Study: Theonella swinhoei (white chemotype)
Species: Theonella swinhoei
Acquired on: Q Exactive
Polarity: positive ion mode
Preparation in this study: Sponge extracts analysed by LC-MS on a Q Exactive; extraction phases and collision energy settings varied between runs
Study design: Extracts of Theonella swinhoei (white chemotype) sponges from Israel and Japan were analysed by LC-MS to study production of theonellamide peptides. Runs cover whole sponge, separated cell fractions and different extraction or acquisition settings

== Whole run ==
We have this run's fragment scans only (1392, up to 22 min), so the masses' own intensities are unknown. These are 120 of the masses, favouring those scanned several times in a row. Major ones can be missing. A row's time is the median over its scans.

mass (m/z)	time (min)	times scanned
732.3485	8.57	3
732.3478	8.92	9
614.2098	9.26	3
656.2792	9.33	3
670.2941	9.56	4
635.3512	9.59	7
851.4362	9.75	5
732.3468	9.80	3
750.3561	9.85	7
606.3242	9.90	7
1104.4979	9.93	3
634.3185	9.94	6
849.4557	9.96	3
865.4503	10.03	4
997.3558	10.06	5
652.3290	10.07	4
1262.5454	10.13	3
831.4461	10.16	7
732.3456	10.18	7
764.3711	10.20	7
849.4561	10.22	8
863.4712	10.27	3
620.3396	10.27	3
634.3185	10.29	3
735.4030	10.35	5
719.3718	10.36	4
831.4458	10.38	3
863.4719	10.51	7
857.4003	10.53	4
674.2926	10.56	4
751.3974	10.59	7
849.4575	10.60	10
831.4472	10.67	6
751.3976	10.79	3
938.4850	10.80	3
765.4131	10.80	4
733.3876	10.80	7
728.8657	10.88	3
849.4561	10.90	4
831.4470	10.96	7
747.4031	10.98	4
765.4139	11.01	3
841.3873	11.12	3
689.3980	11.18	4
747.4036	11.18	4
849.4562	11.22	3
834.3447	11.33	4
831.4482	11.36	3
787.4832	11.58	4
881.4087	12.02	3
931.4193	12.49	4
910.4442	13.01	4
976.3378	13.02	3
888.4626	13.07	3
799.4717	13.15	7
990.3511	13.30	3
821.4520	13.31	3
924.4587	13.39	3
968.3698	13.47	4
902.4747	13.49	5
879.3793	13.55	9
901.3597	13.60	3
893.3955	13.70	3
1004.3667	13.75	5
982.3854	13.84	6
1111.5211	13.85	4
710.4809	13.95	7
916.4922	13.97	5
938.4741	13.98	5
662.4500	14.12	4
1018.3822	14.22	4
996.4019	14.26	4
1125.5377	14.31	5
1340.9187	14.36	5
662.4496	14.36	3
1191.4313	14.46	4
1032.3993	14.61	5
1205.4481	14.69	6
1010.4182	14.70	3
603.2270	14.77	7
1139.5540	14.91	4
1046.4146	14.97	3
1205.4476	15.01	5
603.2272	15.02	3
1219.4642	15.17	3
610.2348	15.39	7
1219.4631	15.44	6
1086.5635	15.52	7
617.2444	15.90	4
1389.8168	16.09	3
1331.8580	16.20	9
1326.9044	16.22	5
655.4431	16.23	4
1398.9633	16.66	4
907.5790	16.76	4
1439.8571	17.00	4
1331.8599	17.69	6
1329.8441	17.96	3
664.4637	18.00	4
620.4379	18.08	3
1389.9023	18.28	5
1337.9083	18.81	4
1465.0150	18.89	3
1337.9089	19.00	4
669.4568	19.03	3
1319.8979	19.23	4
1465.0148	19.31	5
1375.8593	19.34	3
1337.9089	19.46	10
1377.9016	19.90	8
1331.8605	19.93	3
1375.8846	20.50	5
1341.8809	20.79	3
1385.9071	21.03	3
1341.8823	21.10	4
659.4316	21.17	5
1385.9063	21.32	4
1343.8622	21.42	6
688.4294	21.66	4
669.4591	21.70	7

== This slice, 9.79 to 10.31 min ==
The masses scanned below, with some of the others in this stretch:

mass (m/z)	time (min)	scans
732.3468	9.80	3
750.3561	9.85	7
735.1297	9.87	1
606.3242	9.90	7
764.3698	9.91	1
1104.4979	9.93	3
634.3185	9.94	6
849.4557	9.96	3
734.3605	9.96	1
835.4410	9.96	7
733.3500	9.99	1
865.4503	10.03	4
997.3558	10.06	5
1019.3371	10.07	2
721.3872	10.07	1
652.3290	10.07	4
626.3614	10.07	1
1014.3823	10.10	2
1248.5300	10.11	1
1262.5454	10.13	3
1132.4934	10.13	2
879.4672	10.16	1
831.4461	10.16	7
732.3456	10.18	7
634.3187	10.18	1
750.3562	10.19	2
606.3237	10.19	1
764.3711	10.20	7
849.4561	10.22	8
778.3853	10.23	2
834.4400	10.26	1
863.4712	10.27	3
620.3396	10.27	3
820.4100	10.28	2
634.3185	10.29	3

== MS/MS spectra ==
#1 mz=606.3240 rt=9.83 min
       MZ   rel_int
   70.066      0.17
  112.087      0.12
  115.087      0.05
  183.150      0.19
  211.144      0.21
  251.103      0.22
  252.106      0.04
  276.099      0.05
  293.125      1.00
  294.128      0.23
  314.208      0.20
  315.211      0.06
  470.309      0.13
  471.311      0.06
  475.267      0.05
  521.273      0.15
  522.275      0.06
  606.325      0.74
[M+H]+ of C28H43N7O8; a weak lead is nazumamide A, CCC(NC(=O)C(NC(=O)C1CCCN1C(=O)C(CCCNC(=N)N)NC(=O)c1cc(O)ccc1O)C(C)CC)C(=O)O or something close to it. Likely class: Carboxylic acids and derivatives.
Possible structures for C28H43N7O8 [M+H]+ (probability): nazumamide A, CCC(NC(=O)C(NC(=O)C1CCCN1C(=O)C(CCCNC(=N)N)NC(=O)c1cc(O)ccc1O)C(C)CC)C(=O)O 0.40 | CCC(C)C(NC(=O)C1CCCN1C(=O)C(CCCNC(=N)N)NC(=O)c1cc(O)ccc1O)C(=O)C(N)(CC)C(=O)O 0.08 | not listed 0.52
Peak assignments: m/z 70.066 C4H8N+ | m/z 112.087 C5H10N3+ | m/z 115.087 C5H11N2O+ | m/z 183.150 C10H19N2O+ | m/z 211.144 C11H19N2O2+ | m/z 251.103 C12H15N2O4+ | m/z 276.099 C13H14N3O4+ | m/z 470.309 C21H40N7O5+ | m/z 475.267 C23H35N6O5+ | m/z 521.273 C24H37N6O7+ loss of C4H7NO | m/z 606.325 precursor

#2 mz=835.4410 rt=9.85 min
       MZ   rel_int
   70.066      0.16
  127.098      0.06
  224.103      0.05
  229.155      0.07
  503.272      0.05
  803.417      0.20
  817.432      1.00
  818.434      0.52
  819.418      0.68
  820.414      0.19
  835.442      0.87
Losses from the precursor: H2O to 817.432, CH4O to 803.417. Low-mass fragments fit 127.098 C5H11N4+, 70.066 C4H8N+. Often a marker: 70.066 (proline immonium); isomers are possible. Formula: undetermined. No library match.

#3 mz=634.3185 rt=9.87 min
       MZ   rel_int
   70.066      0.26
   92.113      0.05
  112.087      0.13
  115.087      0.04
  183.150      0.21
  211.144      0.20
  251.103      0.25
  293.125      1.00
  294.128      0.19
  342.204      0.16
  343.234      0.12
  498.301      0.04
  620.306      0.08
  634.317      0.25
Ion C29H44N7O9+, likely [M+H]+ of C29H43N7O9; structure open. Likely class: Carboxylic acids and derivatives.
Peak assignments: m/z 70.066 C4H8N+ | m/z 112.087 C5H10N3+ | m/z 115.087 C5H11N2O+ | m/z 183.150 C10H19N2O+ | m/z 211.144 C11H19N2O2+ | m/z 251.103 C12H15N2O4+ | m/z 343.234 C16H31N4O4+ | m/z 620.306 C28H42N7O9+ loss of CH2 | m/z 634.317 precursor

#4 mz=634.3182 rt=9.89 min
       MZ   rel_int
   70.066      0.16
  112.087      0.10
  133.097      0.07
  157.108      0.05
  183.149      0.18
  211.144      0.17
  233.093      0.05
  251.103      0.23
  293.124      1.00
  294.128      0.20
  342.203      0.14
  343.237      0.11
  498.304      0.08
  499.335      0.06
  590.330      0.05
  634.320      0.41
Ion C29H44N7O9+, likely [M+H]+ of C29H43N7O9; structure open. Likely class: Carboxylic acids and derivatives.
Peak assignments: m/z 70.066 C4H8N+ | m/z 112.087 C5H10N3+ | m/z 133.097 C5H13N2O2+ | m/z 157.108 C6H13N4O+ | m/z 183.149 C10H19N2O+ | m/z 211.144 C11H19N2O2+ | m/z 233.093 C12H13N2O3+ | m/z 251.103 C12H15N2O4+ | m/z 342.203 C16H28N3O5+ | m/z 498.304 C22H40N7O6+ | m/z 590.330 C28H44N7O7+ loss of CO2 | m/z 634.320 precursor

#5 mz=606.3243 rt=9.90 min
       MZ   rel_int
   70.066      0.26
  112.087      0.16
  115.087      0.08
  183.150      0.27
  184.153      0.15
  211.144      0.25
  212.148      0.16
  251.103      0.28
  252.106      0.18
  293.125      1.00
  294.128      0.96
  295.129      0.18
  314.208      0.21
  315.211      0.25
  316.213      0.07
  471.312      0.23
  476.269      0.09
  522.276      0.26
[M+H]+ of C28H43N7O8; a weak lead is nazumamide A, CCC(NC(=O)C(NC(=O)C1CCCN1C(=O)C(CCCNC(=N)N)NC(=O)c1cc(O)ccc1O)C(C)CC)C(=O)O or something close to it. Likely class: Carboxylic acids and derivatives.
Possible structures for C28H43N7O8 [M+H]+ (probability): nazumamide A, CCC(NC(=O)C(NC(=O)C1CCCN1C(=O)C(CCCNC(=N)N)NC(=O)c1cc(O)ccc1O)C(C)CC)C(=O)O 0.40 | CCC(C)C(NC(=O)C1CCCN1C(=O)C(CCCNC(=N)N)NC(=O)c1cc(O)ccc1O)C(=O)C(N)(CC)C(=O)O 0.08 | not listed 0.52
Peak assignments: m/z 70.066 C4H8N+ | m/z 112.087 C5H10N3+ | m/z 115.087 C5H11N2O+ | m/z 183.150 C10H19N2O+ | m/z 211.144 C11H19N2O2+ | m/z 251.103 C12H15N2O4+ | m/z 314.208 C15H28N3O4+ | m/z 476.269 C27H34N5O3+

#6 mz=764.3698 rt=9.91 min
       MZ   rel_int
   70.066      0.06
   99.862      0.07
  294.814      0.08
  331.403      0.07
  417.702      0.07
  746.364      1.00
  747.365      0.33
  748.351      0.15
Ion C37H50N9O9+, likely [M+H]+ of C37H49N9O9; structure open. This scan alone may not settle the call.
Peak assignments: m/z 70.066 C4H8N+ | m/z 746.364 C37H48N9O8+ loss of H2O

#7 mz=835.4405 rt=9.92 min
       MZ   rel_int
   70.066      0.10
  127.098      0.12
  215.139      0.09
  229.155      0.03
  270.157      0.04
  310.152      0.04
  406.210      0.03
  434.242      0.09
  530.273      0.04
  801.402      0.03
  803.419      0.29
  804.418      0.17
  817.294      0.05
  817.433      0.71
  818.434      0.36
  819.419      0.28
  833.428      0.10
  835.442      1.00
Losses from the precursor: H2O to 817.433, CH4O to 803.419. Low-mass fragments fit 127.098 C5H11N4+, 70.066 C4H8N+. Formula: undetermined. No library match.

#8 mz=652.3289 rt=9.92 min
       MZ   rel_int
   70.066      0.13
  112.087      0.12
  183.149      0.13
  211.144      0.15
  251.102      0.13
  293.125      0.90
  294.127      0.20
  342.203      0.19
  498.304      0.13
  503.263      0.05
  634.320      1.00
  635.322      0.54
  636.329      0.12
Best ion formula, uncertain: C29H46N7O10+. This ion alone may not settle the call.
Peak assignments: m/z 70.066 C4H8N+ | m/z 112.087 C5H10N3+ | m/z 183.149 C10H19N2O+ | m/z 211.144 C9H17N5O+• | m/z 342.203 C16H28N3O5+ | m/z 634.320 C29H44N7O9+ loss of H2O

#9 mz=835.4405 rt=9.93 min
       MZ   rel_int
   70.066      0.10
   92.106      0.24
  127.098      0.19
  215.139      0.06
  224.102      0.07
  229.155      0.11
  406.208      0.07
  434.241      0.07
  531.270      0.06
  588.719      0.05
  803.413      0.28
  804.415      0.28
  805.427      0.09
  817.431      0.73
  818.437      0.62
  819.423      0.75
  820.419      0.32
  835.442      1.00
Losses from the precursor: H2O to 817.431. Low-mass fragments fit 127.098 C5H11N4+, 70.066 C4H8N+. Formula: undetermined. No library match.

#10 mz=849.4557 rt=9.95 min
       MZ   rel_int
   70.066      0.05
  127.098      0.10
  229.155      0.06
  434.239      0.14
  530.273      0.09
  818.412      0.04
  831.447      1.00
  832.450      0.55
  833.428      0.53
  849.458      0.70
Losses from the precursor: H2O to 831.447. Low-mass fragments fit 127.098 C5H11N4+. Formula: undetermined. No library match.

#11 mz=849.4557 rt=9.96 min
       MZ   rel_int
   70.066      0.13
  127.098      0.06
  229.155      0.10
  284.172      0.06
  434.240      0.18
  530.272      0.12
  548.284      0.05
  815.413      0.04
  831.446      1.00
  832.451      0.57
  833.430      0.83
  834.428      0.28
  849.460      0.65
Low-mass fragments fit 127.098 C5H11N4+, 70.066 C4H8N+. Formula: undetermined. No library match.

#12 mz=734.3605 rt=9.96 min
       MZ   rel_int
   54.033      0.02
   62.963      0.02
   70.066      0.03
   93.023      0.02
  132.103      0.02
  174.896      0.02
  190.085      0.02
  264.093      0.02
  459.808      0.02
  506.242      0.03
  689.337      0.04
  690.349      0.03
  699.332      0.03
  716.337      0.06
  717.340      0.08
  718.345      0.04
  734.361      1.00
Low-mass fragments fit 132.103 C6H14NO2+, 70.066 C4H8N+. Often a marker: 70.066 (proline immonium); isomers are possible. Formula: undetermined. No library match.

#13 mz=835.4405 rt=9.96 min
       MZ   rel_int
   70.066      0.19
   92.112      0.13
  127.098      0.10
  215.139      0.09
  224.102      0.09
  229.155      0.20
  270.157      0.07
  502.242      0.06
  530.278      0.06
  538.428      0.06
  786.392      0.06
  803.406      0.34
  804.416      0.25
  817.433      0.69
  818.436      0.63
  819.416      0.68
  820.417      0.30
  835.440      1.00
Losses from the precursor: H2O to 817.433. Low-mass fragments fit 127.098 C5H11N4+, 70.066 C4H8N+. Often a marker: 70.066 (proline immonium); isomers are possible. Formula: undetermined. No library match.

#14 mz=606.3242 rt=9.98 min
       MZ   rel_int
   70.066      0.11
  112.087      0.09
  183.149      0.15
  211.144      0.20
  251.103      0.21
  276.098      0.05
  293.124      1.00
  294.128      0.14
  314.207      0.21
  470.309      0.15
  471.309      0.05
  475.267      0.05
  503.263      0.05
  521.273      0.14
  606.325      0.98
[M+H]+ of C28H43N7O8; a weak lead is nazumamide A, CCC(NC(=O)C(NC(=O)C1CCCN1C(=O)C(CCCNC(=N)N)NC(=O)c1cc(O)ccc1O)C(C)CC)C(=O)O or something close to it. Likely class: Carboxylic acids and derivatives.
Possible structures for C28H43N7O8 [M+H]+ (probability): nazumamide A, CCC(NC(=O)C(NC(=O)C1CCCN1C(=O)C(CCCNC(=N)N)NC(=O)c1cc(O)ccc1O)C(C)CC)C(=O)O 0.40 | CCC(C)C(NC(=O)C1CCCN1C(=O)C(CCCNC(=N)N)NC(=O)c1cc(O)ccc1O)C(=O)C(N)(CC)C(=O)O 0.08 | not listed 0.52
Peak assignments: m/z 70.066 C4H8N+ | m/z 112.087 C5H10N3+ | m/z 183.149 C10H19N2O+ | m/z 211.144 C11H19N2O2+ | m/z 251.103 C12H15N2O4+ | m/z 276.098 C13H14N3O4+ | m/z 470.309 C21H40N7O5+ | m/z 475.267 C23H35N6O5+ | m/z 503.263 C24H35N6O6+ | m/z 521.273 C24H37N6O7+ loss of C4H7NO | m/z 606.325 precursor

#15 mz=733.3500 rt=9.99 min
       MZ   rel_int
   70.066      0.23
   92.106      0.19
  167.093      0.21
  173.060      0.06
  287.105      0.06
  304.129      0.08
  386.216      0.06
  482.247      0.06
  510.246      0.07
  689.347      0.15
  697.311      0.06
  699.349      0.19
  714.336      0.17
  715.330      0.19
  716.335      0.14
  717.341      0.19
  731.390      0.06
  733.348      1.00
Best ion formula, uncertain: C36H46N9O8+. What was isolated is the M+1 isotope of that ion.

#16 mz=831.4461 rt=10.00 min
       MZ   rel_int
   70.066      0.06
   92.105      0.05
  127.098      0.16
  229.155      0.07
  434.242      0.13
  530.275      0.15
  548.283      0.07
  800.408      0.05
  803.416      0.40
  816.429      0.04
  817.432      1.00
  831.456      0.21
Losses from the precursor: C2H4 to 803.416. Low-mass fragments fit 127.098 C5H11N4+, 70.066 C4H8N+. Formula: undetermined. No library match.

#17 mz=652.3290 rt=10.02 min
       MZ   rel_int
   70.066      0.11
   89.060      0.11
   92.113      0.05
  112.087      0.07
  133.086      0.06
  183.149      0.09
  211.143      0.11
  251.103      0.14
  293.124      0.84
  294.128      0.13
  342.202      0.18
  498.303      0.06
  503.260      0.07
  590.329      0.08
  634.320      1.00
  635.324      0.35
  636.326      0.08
Best ion formula, uncertain: C29H46N7O10+. This ion alone may not settle the call.
Peak assignments: m/z 70.066 C4H8N+ | m/z 89.060 C4H9O2+ | m/z 112.087 C5H10N3+ | m/z 133.086 C6H13O3+ | m/z 183.149 C10H19N2O+ | m/z 211.143 C9H17N5O+• | m/z 634.320 C29H44N7O9+ loss of H2O

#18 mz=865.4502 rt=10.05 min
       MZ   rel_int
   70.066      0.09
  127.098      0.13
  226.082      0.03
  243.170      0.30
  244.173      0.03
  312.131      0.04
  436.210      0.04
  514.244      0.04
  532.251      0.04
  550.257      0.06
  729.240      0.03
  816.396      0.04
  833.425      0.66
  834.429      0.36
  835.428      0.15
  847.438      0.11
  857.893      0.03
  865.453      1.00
Losses from the precursor: CH4O to 833.425. Low-mass fragments fit 127.098 C5H11N4+, 70.066 C4H8N+. Formula: undetermined. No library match.

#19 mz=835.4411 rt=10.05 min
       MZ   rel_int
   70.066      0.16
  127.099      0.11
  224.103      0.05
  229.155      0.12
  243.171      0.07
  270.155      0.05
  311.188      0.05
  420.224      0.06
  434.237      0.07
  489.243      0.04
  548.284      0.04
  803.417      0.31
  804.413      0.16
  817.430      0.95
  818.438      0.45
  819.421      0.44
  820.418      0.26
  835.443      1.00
Losses from the precursor: CH4O to 803.417. Low-mass fragments fit 127.099 C5H11N4+, 70.066 C4H8N+. Often a marker: 70.066 (proline immonium); isomers are possible. Formula: undetermined. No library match.

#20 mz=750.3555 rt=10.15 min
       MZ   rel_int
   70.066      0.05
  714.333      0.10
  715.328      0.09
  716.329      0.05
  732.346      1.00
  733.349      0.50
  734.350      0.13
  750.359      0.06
Best ion formula, uncertain: C36H48N9O9+. This scan alone may not settle the call.
Peak assignments: m/z 70.066 C4H8N+ | m/z 732.346 C36H46N9O8+ loss of H2O | m/z 750.359 precursor

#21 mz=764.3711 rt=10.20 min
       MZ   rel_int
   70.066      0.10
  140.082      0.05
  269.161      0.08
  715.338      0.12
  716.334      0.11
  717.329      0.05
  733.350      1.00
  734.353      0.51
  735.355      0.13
Best ion formula, uncertain: C37H50N9O9+. This scan alone may not settle the call.

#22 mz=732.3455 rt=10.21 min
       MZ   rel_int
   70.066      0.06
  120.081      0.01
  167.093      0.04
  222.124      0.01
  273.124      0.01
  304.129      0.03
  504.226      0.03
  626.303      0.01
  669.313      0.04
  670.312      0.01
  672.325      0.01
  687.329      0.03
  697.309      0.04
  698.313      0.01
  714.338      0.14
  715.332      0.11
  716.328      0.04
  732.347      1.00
Ion C36H46N9O8+, likely [M+H]+ of C36H45N9O8; structure open.
Possible structures for C36H45N9O8 [M+H]+ (probability): cyclotheonamide A, N=C(N)NCCCC1NC(=O)C2CCCN2C(=O)C(NC=O)CNC(=O)C=CC(Cc2ccc(O)cc2)NC(=O)C(Cc2ccccc2)NC(=O)C1=O 0.30 | N=C(N)N1CCCC2NC(=O)C3CCCN3C(=O)C(NC=O)CNC(=O)C=CC(Cc3ccc(O)cc3)NC(=O)C(Cc3ccccc3)NC(=O)C21O 0.06 | N=C(C(C(=O)C1CCCN1C(=O)CC(N)NC=O)=C(C=O)C(=O)C(=O)C(N)CCCN=C(N)N)C(C(=O)C(N)Cc1ccccc1)c1ccc(O)cc1 0.03 | not listed 0.61
Peak assignments: m/z 70.066 C4H8N+ | m/z 120.081 C8H10N+ | m/z 222.124 C11H16N3O2+ | m/z 273.124 C15H17N2O3+ | m/z 504.226 C27H30N5O5+ | m/z 670.312 C34H40N9O6+ loss of C2H6O2 | m/z 672.325 C34H42N9O6+ loss of C2H4O2 | m/z 687.329 C35H43N8O7+ loss of CH3NO | m/z 697.309 C36H41N8O7+ loss of H2O + NH3 | m/z 714.338 C36H44N9O7+ loss of H2O | m/z 716.328 C36H44N8O8+• | m/z 732.347 precursor

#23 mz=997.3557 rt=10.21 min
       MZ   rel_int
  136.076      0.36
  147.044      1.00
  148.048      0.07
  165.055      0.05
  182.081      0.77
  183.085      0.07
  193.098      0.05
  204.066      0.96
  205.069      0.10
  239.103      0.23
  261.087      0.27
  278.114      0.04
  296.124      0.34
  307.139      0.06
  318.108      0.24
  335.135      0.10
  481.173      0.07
Best ion formula, uncertain: C48H53N8O16+.
Peak assignments: m/z 136.076 C8H10NO+ | m/z 147.044 C9H7O2+ | m/z 165.055 C9H9O3+ | m/z 182.081 C9H12NO3+ | m/z 193.098 C10H13N2O2+ | m/z 204.066 C11H10NO3+ | m/z 278.114 C13H16N3O4+ | m/z 307.139 C13H23O8+

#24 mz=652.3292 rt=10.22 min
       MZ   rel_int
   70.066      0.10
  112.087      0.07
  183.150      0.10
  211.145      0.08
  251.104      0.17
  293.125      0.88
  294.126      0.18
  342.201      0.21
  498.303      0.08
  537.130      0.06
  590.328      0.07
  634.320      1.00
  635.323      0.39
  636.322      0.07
Best ion formula, uncertain: C29H46N7O10+. This ion alone may not settle the call.
Peak assignments: m/z 70.066 C4H8N+ | m/z 112.087 C5H10N3+ | m/z 183.150 C10H19N2O+ | m/z 211.145 C11H19N2O2+ | m/z 251.104 C12H15N2O4+ | m/z 634.320 C29H44N7O9+ loss of H2O

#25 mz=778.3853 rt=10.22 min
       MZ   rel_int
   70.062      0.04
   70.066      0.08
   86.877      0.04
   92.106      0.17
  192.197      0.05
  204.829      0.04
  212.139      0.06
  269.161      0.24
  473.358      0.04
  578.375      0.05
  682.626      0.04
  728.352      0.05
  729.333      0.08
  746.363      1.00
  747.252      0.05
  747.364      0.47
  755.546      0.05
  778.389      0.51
Losses from the precursor: CH4O to 746.363. Low-mass fragments fit 70.066 C4H8N+. Formula: undetermined. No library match.

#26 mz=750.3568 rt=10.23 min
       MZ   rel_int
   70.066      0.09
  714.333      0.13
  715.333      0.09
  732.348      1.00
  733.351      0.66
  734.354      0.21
Best ion formula, uncertain: C36H48N9O9+. This scan alone may not settle the call.
Peak assignments: m/z 70.066 C4H8N+ | m/z 732.348 C36H46N9O8+ loss of H2O

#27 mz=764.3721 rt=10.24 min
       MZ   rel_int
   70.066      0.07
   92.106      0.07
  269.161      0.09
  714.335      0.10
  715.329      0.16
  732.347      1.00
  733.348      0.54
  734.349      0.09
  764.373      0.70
Ion C37H50N9O9+, likely [M+H]+ of C37H49N9O9; structure open. This scan alone may not settle the call.
Peak assignments: m/z 70.066 C4H8N+ | m/z 732.347 C36H46N9O8+ loss of CH4O | m/z 764.373 precursor

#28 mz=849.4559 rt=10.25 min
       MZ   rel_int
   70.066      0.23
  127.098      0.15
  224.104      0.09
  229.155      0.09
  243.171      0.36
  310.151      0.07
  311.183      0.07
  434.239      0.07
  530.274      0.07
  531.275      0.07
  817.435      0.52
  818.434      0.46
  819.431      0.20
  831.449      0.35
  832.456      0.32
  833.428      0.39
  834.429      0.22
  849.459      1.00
Losses from the precursor: H2O to 831.449, CH4O to 817.435. Low-mass fragments fit 127.098 C5H11N4+. Formula: undetermined. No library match.

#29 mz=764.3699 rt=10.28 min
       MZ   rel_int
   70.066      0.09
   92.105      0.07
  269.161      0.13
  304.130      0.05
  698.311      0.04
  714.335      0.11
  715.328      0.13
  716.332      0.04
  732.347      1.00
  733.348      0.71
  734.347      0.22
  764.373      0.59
Best ion formula, uncertain: C37H50N9O9+. This scan alone may not settle the call.

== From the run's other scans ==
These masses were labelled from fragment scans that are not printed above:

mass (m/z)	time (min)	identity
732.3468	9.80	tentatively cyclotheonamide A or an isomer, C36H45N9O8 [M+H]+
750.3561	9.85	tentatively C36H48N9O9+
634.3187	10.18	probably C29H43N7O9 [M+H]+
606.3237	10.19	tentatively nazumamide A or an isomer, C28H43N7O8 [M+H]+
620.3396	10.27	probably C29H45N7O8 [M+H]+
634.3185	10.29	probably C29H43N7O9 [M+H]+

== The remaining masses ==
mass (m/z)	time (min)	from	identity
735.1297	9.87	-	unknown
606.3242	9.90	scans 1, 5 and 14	tentatively nazumamide A or an isomer, C28H43N7O8 [M+H]+
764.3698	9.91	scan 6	probably C37H49N9O9 [M+H]+
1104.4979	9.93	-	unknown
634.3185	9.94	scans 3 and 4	probably C29H43N7O9 [M+H]+
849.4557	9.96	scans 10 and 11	unknown
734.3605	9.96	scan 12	unknown
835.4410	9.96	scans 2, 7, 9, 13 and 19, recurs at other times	unknown (perhaps background, or a peak's tail)
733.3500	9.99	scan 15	perhaps an isotope peak of C36H46N9O8+
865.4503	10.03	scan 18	unknown
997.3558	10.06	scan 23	tentatively C48H53N8O16+
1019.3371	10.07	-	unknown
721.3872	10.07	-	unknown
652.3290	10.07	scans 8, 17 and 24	tentatively C29H46N7O10+
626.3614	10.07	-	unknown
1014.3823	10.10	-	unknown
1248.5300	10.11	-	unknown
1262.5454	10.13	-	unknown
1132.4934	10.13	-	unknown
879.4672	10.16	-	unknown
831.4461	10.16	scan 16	unknown
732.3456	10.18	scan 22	probably C36H45N9O8 [M+H]+
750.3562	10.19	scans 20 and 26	tentatively C36H48N9O9+
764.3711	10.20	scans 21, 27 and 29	probably C37H49N9O9 [M+H]+
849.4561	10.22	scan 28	unknown
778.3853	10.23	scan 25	unknown
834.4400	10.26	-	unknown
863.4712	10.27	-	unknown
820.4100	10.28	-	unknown